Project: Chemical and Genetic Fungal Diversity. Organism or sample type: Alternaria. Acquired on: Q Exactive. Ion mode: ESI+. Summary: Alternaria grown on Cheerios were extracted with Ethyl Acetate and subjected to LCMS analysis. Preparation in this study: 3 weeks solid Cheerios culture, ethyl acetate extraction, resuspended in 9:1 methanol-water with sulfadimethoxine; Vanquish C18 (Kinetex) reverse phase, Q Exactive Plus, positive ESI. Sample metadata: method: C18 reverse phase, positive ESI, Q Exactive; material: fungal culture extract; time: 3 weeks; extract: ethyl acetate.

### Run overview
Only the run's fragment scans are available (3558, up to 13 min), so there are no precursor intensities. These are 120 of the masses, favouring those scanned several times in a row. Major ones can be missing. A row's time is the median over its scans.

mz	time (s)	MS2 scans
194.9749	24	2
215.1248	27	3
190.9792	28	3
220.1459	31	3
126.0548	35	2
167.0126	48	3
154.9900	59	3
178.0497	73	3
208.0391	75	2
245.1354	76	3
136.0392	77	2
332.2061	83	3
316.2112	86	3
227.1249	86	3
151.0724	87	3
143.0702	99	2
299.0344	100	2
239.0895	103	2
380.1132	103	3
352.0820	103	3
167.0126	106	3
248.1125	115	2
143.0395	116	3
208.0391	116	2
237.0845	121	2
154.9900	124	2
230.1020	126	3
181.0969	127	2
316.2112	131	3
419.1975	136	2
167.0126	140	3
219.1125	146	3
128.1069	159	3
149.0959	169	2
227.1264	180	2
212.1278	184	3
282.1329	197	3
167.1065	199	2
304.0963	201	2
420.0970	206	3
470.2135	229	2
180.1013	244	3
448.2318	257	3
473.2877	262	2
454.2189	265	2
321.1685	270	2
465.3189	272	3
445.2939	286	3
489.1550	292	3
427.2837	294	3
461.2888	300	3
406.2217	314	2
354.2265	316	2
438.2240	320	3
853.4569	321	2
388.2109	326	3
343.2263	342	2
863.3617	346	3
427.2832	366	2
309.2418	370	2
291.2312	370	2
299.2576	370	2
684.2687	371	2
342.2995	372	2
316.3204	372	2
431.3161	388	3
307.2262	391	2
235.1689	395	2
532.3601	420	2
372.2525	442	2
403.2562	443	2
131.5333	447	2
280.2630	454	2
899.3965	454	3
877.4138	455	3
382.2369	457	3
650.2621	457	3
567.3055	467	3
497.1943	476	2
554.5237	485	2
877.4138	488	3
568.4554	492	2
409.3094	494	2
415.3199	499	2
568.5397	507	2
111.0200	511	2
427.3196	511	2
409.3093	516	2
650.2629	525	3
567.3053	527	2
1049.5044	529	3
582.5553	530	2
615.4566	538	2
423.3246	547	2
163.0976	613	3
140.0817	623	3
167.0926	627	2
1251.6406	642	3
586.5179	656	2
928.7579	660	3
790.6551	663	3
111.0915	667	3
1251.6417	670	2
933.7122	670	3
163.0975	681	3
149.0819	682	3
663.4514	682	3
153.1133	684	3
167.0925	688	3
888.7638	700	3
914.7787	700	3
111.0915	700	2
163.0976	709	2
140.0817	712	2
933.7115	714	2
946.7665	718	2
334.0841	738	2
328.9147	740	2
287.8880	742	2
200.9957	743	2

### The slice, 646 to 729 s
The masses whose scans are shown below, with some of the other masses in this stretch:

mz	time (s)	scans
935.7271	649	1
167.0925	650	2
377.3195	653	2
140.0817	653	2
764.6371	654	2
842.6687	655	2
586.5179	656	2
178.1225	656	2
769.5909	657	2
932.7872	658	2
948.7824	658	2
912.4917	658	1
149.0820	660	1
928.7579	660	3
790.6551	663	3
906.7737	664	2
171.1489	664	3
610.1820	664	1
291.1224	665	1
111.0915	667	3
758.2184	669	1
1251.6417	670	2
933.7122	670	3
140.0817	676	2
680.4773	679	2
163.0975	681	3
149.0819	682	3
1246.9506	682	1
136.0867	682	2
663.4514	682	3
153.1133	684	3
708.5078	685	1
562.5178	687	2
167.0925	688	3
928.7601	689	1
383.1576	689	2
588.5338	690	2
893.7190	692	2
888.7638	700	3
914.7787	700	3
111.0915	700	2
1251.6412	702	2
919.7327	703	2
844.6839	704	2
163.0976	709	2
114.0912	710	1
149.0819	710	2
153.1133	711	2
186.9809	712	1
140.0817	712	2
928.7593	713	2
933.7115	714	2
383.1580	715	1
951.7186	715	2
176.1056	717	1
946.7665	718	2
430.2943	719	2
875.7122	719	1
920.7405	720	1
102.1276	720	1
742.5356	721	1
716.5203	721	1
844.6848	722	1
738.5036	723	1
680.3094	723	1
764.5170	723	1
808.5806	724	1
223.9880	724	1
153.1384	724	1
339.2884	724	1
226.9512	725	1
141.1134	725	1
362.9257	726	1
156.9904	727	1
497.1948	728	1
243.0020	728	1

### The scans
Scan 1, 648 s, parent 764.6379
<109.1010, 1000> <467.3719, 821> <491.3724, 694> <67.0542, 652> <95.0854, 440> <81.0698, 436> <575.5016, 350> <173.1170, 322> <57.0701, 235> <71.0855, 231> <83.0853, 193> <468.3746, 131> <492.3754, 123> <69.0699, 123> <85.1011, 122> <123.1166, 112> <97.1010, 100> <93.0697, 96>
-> Assigned ions: 467.3719 C28H51O5+, 109.1010 C8H13+. Tentative composition C46H86NO7+.

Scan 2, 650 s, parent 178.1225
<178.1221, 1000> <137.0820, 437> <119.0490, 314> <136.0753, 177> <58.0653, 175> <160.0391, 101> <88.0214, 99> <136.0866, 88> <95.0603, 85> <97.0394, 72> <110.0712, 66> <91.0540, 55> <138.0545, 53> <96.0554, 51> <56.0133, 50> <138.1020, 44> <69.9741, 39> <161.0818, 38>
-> Precursor loses C3H6 to 136.0753, C3H9N to 119.0490. Fragment formulas: 136.0753 C8H10NO+, 119.0490 C8H7O+, 91.0540 C7H7+, 58.0653 C3H8N+. Likely formula C11H16NO ([M]+, ion C11H16NO+).

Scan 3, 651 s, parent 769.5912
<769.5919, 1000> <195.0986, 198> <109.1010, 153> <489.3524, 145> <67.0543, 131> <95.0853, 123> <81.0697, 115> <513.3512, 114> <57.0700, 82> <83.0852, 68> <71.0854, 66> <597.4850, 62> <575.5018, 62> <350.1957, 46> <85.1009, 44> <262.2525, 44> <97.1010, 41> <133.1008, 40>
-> Tentative composition C46H82NaO7+.

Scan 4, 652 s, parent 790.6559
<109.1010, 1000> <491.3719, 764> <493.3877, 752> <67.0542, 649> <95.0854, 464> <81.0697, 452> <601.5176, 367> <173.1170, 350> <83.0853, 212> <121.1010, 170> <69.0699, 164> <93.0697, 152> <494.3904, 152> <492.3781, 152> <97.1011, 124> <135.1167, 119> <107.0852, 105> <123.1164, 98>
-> Fragment formulas: 493.3877 C30H53O5+, 491.3719 C30H51O5+, 109.1010 C8H13+. Likely formula C48H84O7 ([M+NH4]+, ion C48H88NO7+). (p = 0.96)

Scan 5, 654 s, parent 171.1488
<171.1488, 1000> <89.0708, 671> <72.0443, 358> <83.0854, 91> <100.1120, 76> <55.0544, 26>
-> Fragment formulas: 89.0708 C3H9N2O+, 72.0443 C3H6NO+. Likely formula C9H18N2O ([M+H]+, ion C9H19N2O+). (p = 0.90).
Structure candidates for C9H18N2O [M+H]+, most likely first: 3-Cyclohexyl-1,1-dimethylurea, CN(C)C(=O)NC1CCCCC1 (0.28); none of these (0.72)

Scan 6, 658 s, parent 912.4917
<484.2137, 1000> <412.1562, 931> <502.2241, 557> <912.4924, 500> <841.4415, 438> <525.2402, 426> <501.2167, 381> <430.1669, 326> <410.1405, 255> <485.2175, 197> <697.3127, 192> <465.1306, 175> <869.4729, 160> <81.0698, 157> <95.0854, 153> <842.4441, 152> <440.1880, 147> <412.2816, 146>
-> Fragments with one fitting formula: 95.0854 C7H11+, 81.0698 C6H9+. No formula scored well. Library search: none.

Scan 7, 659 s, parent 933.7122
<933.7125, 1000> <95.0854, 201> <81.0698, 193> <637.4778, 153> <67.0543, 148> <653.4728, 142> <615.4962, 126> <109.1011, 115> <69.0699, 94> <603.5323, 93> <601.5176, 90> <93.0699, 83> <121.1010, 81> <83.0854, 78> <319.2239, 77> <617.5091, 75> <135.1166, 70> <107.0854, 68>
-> Assigned product ions: 637.4778 C39H66NaO5+, 95.0854 C7H11+, 81.0698 C6H9+, 67.0543 C5H7+. Tentative composition C57H98NaO8+.

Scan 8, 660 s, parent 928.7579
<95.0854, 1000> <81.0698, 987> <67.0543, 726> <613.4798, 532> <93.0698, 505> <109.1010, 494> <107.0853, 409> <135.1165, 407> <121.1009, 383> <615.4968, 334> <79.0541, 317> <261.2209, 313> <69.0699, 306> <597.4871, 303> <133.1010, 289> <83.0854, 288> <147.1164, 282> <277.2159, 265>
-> Tentative composition C55H103NNaO8+. Another ion of the same compound would help confirm this. (p = 0.89)

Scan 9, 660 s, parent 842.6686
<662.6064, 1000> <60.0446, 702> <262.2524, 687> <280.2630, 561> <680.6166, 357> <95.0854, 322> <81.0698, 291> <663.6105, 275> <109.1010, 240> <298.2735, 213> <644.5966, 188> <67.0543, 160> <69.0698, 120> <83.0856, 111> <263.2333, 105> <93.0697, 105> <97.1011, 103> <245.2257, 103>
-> Precursor loses C6H10O5 to 680.6166, C6H12O6 to 662.6064. Fragment formulas: 662.6064 C42H80NO4+, 262.2524 C18H32N+, 60.0446 C2H6NO+. Tentatively the lipid HexCer 42:2;O4 (C48H91NO10, [M+H]+). (p = 0.69)

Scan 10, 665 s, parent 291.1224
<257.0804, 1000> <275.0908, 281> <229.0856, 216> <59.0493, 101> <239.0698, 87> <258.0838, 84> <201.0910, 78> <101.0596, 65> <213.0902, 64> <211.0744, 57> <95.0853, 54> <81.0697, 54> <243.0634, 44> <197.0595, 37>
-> Fragments: 275.0908 C15H15O5+, 257.0804 C15H13O4+. Composition C16H19O5+; not identified further. (p = 0.97)

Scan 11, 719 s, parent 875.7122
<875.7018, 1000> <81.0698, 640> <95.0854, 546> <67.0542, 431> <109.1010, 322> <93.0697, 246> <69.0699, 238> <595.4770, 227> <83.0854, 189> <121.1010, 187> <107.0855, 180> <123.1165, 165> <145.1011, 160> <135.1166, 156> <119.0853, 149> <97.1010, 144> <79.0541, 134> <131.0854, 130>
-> Tentative composition C55H96NaO6+. Another ion of the same compound would help confirm this. (p = 0.73)

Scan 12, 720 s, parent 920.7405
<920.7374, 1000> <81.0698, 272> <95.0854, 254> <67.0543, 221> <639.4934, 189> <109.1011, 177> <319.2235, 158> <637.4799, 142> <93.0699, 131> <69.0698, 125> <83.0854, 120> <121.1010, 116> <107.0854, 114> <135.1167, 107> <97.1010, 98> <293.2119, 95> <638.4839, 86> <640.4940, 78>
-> Tentative composition C57H100NaO7+.

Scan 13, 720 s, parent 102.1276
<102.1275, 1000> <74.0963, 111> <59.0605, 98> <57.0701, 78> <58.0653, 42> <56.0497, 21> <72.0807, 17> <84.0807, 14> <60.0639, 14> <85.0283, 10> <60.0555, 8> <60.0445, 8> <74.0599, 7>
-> Precursor loses C2H4 to 74.0963, C2H7N to 57.0701. Fragments: 74.0963 C4H12N+, 57.0701 C4H9+. Tentatively Triethylamine, CCN(CC)CC (C6H15N, [M+H]+). (p = 0.61). Class: Organonitrogen compounds.
Structure candidates for C6H15N [M+H]+, most likely first: Triethylamine, CCN(CC)CC (0.61); N,N-dimethylbutylamine, CCCCN(C)C (0.04); hexylamine, CCCCCCN (0.03); none of these (0.32)

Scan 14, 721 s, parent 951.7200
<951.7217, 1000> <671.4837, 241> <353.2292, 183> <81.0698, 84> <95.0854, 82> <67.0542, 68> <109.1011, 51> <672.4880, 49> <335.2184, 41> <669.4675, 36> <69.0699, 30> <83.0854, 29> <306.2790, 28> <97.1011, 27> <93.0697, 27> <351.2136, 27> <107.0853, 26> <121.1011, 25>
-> Fragment formulas: 671.4837 C39H68NaO7+, 353.2292 C18H34NaO5+, 95.0854 C7H11+, 81.0698 C6H9+. Tentative composition C57H100NaO9+.

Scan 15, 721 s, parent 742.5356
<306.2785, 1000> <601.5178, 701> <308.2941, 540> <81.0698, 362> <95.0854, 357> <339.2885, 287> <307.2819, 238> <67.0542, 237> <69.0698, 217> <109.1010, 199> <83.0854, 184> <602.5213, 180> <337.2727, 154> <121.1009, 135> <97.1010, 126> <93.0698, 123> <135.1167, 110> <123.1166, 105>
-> Fragment formulas: 601.5178 C39H69O4+, 308.2941 C20H38NO+, 306.2785 C20H36NO+, 81.0698 C6H9+. Level 3: PE 36:3 | C41H76NO8P | [M+H]+. Sum composition; the individual chains are not resolved.

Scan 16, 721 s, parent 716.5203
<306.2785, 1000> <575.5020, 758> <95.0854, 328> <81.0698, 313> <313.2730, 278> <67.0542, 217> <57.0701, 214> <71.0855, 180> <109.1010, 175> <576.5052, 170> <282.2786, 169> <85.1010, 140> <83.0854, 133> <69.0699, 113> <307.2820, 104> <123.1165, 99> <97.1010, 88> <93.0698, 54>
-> Assigned ions: 575.5020 C37H67O4+, 313.2730 C19H37O3+, 306.2785 C20H36NO+, 95.0854 C7H11+, 81.0698 C6H9+, 67.0542 C5H7+. Lipid: PE 34:2 (C39H74NO8P, [M+H]+).

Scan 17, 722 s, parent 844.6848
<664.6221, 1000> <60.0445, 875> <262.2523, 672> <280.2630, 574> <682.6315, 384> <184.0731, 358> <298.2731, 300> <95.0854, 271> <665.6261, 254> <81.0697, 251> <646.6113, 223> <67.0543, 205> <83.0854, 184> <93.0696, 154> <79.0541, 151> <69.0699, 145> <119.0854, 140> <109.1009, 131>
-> Precursor loses C6H10O5 to 682.6315, C6H12O6 to 664.6221. Fragments with one fitting formula: 95.0854 C7H11+, 83.0854 C6H11+, 81.0697 C6H9+, 67.0543 C5H7+, 60.0445 C2H6NO+. No formula scored well. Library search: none.

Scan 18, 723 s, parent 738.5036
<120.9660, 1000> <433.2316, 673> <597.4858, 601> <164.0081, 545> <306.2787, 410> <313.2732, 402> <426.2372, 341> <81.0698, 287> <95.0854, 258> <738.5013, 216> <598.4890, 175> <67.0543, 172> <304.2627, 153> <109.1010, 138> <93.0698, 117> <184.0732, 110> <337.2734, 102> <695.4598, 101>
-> Comes out with scan 16, and the two masses fit one molecule, C39H74NO8P, as [M+H]+ there and [M+Na]+ here. So this ion is probably C39H74NNaO8P+.

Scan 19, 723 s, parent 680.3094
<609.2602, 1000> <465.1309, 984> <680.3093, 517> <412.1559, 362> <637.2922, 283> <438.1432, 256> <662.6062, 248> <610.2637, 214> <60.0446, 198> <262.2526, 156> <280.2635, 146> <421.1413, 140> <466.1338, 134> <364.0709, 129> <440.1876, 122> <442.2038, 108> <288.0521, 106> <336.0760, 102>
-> Fragments with one fitting formula: 60.0446 C2H6NO+. No formula scored well. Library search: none.

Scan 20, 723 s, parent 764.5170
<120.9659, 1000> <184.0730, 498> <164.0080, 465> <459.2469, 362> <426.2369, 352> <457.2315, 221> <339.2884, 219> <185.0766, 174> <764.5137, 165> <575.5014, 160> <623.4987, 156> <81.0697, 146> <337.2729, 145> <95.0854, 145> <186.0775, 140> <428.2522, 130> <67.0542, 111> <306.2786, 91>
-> Elutes with scan 15, and together they fit one molecule, C41H76NO8P, as [M+H]+ there and [M+Na]+ here. The ion is then C41H76NNaO8P+.

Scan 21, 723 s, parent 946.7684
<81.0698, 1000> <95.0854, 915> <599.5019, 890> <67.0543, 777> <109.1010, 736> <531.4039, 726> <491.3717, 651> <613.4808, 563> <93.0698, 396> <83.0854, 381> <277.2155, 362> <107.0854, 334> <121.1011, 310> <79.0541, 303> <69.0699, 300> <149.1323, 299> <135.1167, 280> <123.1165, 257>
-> Fragments: 599.5019 C39H67O4+, 531.4039 C33H55O5+, 109.1010 C8H13+, 95.0854 C7H11+, 81.0698 C6H9+, 67.0543 C5H7+. Tentative composition C57H104NO9+.

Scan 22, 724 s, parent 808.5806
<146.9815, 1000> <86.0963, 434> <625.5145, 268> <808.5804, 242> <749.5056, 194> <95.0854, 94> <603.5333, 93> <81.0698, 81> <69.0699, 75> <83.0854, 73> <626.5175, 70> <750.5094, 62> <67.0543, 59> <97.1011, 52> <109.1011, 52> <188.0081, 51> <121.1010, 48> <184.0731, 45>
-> Precursor loses C3H9N to 749.5056. Peaks explained: 749.5056 C41H75NaO8P+, 146.9815 C2H5NaO4P+, 95.0854 C7H11+, 86.0963 C5H12N+, 81.0698 C6H9+, 69.0699 C5H9+. Likely formula C44H84NO8P ([M+Na]+, ion C44H84NNaO8P+). (p = 0.82) Class: Glycerophospholipids.

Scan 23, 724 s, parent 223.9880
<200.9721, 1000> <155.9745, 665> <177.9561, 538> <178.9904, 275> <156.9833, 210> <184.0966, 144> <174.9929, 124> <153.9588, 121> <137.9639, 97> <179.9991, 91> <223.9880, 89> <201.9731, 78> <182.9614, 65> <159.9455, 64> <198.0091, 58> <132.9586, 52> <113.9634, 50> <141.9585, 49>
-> Reads as inorganic or metal-containing ion. (p = 0.80)

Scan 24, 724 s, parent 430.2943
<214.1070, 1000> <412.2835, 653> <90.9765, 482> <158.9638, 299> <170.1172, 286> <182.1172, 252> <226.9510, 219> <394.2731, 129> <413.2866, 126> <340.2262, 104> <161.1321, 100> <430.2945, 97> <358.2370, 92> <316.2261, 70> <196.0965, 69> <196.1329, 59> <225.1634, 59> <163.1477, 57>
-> Precursor loses H2O to 412.2835, 2 H2O to 394.2731. [M+H]+ of C26H39NO4, probably CCC(C)c1c(O)c(C(=O)C2C3C(C)CC(C)CC3C=CC2C2(C)OC2C)c(O)n1C. (p = 0.73).
Structure candidates for C26H39NO4 [M+H]+, most likely first: CCC(C)c1c(O)c(C(=O)C2C3C(C)CC(C)CC3C=CC2C2(C)OC2C)c(O)n1C (0.73); C=C(C(C)O)C1C=CC2CC(C)CC(C)C2C1C(O)=C1C(=O)C(C(C)CC)N(C)C1=O (0.08); CC1=CC2CC(C)CC(C)C2C(C(=O)C2=C(O)C(C(C)C)N(C)C2=O)C1C1(C)OC1C (0.03); none of these (0.16)

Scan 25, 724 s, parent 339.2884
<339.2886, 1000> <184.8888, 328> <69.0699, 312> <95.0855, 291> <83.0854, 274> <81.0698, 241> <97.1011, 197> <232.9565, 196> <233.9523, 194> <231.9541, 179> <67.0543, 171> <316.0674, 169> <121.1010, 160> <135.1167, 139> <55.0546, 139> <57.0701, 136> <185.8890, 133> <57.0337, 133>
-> Fragments: 95.0855 C7H11+, 69.0699 C5H9+. Composition C21H39O3+; not identified further. May be an in-source fragment. (p = 0.99)

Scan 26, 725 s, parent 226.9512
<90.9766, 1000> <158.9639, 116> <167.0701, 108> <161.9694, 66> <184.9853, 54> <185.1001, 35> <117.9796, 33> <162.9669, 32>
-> Reads as salt cluster ion. (p = 0.80)

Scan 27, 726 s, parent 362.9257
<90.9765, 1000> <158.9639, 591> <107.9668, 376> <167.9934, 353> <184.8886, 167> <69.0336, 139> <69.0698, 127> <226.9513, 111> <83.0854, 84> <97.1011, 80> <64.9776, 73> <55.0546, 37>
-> Reads as salt cluster ion. A better scan would help confirm this. (p = 0.78)

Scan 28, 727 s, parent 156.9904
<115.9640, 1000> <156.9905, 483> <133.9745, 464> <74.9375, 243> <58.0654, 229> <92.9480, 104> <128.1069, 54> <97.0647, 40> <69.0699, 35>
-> Reads as inorganic or metal-containing ion. (p = 0.80)

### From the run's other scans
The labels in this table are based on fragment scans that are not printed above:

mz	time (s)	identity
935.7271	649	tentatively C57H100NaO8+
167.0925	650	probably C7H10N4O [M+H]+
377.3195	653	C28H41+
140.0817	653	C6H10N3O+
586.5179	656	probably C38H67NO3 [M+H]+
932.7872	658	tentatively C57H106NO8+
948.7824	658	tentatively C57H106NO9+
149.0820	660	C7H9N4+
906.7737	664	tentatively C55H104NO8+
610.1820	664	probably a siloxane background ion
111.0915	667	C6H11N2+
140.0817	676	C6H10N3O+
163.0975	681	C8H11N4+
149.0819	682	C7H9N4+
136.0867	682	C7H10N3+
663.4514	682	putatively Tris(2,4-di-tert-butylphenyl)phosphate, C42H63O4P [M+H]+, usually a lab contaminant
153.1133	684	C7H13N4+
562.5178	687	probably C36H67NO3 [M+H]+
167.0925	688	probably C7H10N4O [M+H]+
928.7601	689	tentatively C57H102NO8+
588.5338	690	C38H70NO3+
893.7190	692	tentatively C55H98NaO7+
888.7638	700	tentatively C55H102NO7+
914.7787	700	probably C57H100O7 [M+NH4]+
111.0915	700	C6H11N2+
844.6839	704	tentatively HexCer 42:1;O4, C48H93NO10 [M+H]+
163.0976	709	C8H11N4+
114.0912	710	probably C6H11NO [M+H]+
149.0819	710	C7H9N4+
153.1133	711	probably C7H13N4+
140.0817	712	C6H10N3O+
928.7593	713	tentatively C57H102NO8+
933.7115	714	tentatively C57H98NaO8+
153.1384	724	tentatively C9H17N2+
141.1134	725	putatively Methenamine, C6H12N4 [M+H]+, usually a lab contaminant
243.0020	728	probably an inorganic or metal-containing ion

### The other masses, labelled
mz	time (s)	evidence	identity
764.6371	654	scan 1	tentatively C46H86NO7+
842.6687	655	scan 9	tentatively HexCer 42:2;O4, C48H91NO10 [M+H]+
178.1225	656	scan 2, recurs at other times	probably C11H16NO [M]+ (perhaps background, or a peak's tail)
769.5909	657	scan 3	tentatively C46H82NaO7+
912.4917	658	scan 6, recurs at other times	unknown (perhaps background, or a peak's tail)
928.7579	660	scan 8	tentatively C55H103NNaO8+
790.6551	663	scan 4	probably C48H84O7 [M+NH4]+
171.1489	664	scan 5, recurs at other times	probably C9H18N2O [M+H]+ (perhaps background, or a peak's tail)
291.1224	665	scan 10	C16H19O5+
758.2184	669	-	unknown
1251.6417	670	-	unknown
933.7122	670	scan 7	tentatively C57H98NaO8+
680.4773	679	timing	probably [M+NH4]+ of the molecule that gives 663.4514 (putatively Tris(2,4-di-tert-butylphenyl)phosphate), usually a lab contaminant
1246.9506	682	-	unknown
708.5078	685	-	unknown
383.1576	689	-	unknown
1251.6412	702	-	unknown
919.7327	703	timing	probably [M+Na]+ of the molecule that gives 914.7787 (C57H100O7)
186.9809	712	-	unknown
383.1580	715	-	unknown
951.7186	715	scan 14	tentatively C57H100NaO9+
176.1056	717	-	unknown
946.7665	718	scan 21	tentatively C57H104NO9+
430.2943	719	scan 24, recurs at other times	likely CCC(C)c1c(O)c(C(=O)C2C3C(C)CC(C)CC3C=CC2C2(C)OC2C)c(O)n1C, C26H39NO4 [M+H]+ (perhaps background, or a peak's tail)
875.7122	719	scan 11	tentatively C55H96NaO6+
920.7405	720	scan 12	perhaps an isotope peak of C57H100NaO7+
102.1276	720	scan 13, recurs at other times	tentatively Triethylamine, C6H15N [M+H]+, usually a lab contaminant (perhaps background, or a peak's tail)
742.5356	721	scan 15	PE 36:3, C41H76NO8P [M+H]+
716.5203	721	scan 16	PE 34:2, C39H74NO8P [M+H]+
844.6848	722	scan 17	unknown
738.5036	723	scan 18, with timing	probably [M+Na]+ of the molecule that gives 716.5203 (PE 34:2)
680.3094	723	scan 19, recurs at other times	unknown (perhaps background, or a peak's tail)
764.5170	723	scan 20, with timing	probably [M+Na]+ of the molecule that gives 742.5356 (PE 36:3)
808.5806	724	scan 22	probably C44H84NO8P [M+Na]+
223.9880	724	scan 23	probably an inorganic or metal-containing ion
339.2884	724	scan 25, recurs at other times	C21H39O3+ (perhaps background, or a peak's tail)
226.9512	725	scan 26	probably a salt cluster ion
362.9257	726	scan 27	probably a salt cluster ion
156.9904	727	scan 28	probably an inorganic or metal-containing ion
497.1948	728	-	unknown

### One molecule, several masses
- At 682 s, 2 masses probably come from one molecule, putatively Tris(2,4-di-tert-butylphenyl)phosphate (C42H63O4P), usually a lab contaminant: 663.4514 [M+H]+ and 680.4773 [M+NH4]+.
- At 700 s, 2 masses probably come from one molecule, C57H100O7: 914.7787 [M+NH4]+ and 919.7327 [M+Na]+.
- At 721 s, 2 masses probably come from one molecule, PE 36:3 (C41H76NO8P): 742.5356 [M+H]+ and 764.5170 [M+Na]+.
- At 721 s, 2 masses probably come from one molecule, PE 34:2 (C39H74NO8P): 716.5203 [M+H]+ and 738.5036 [M+Na]+.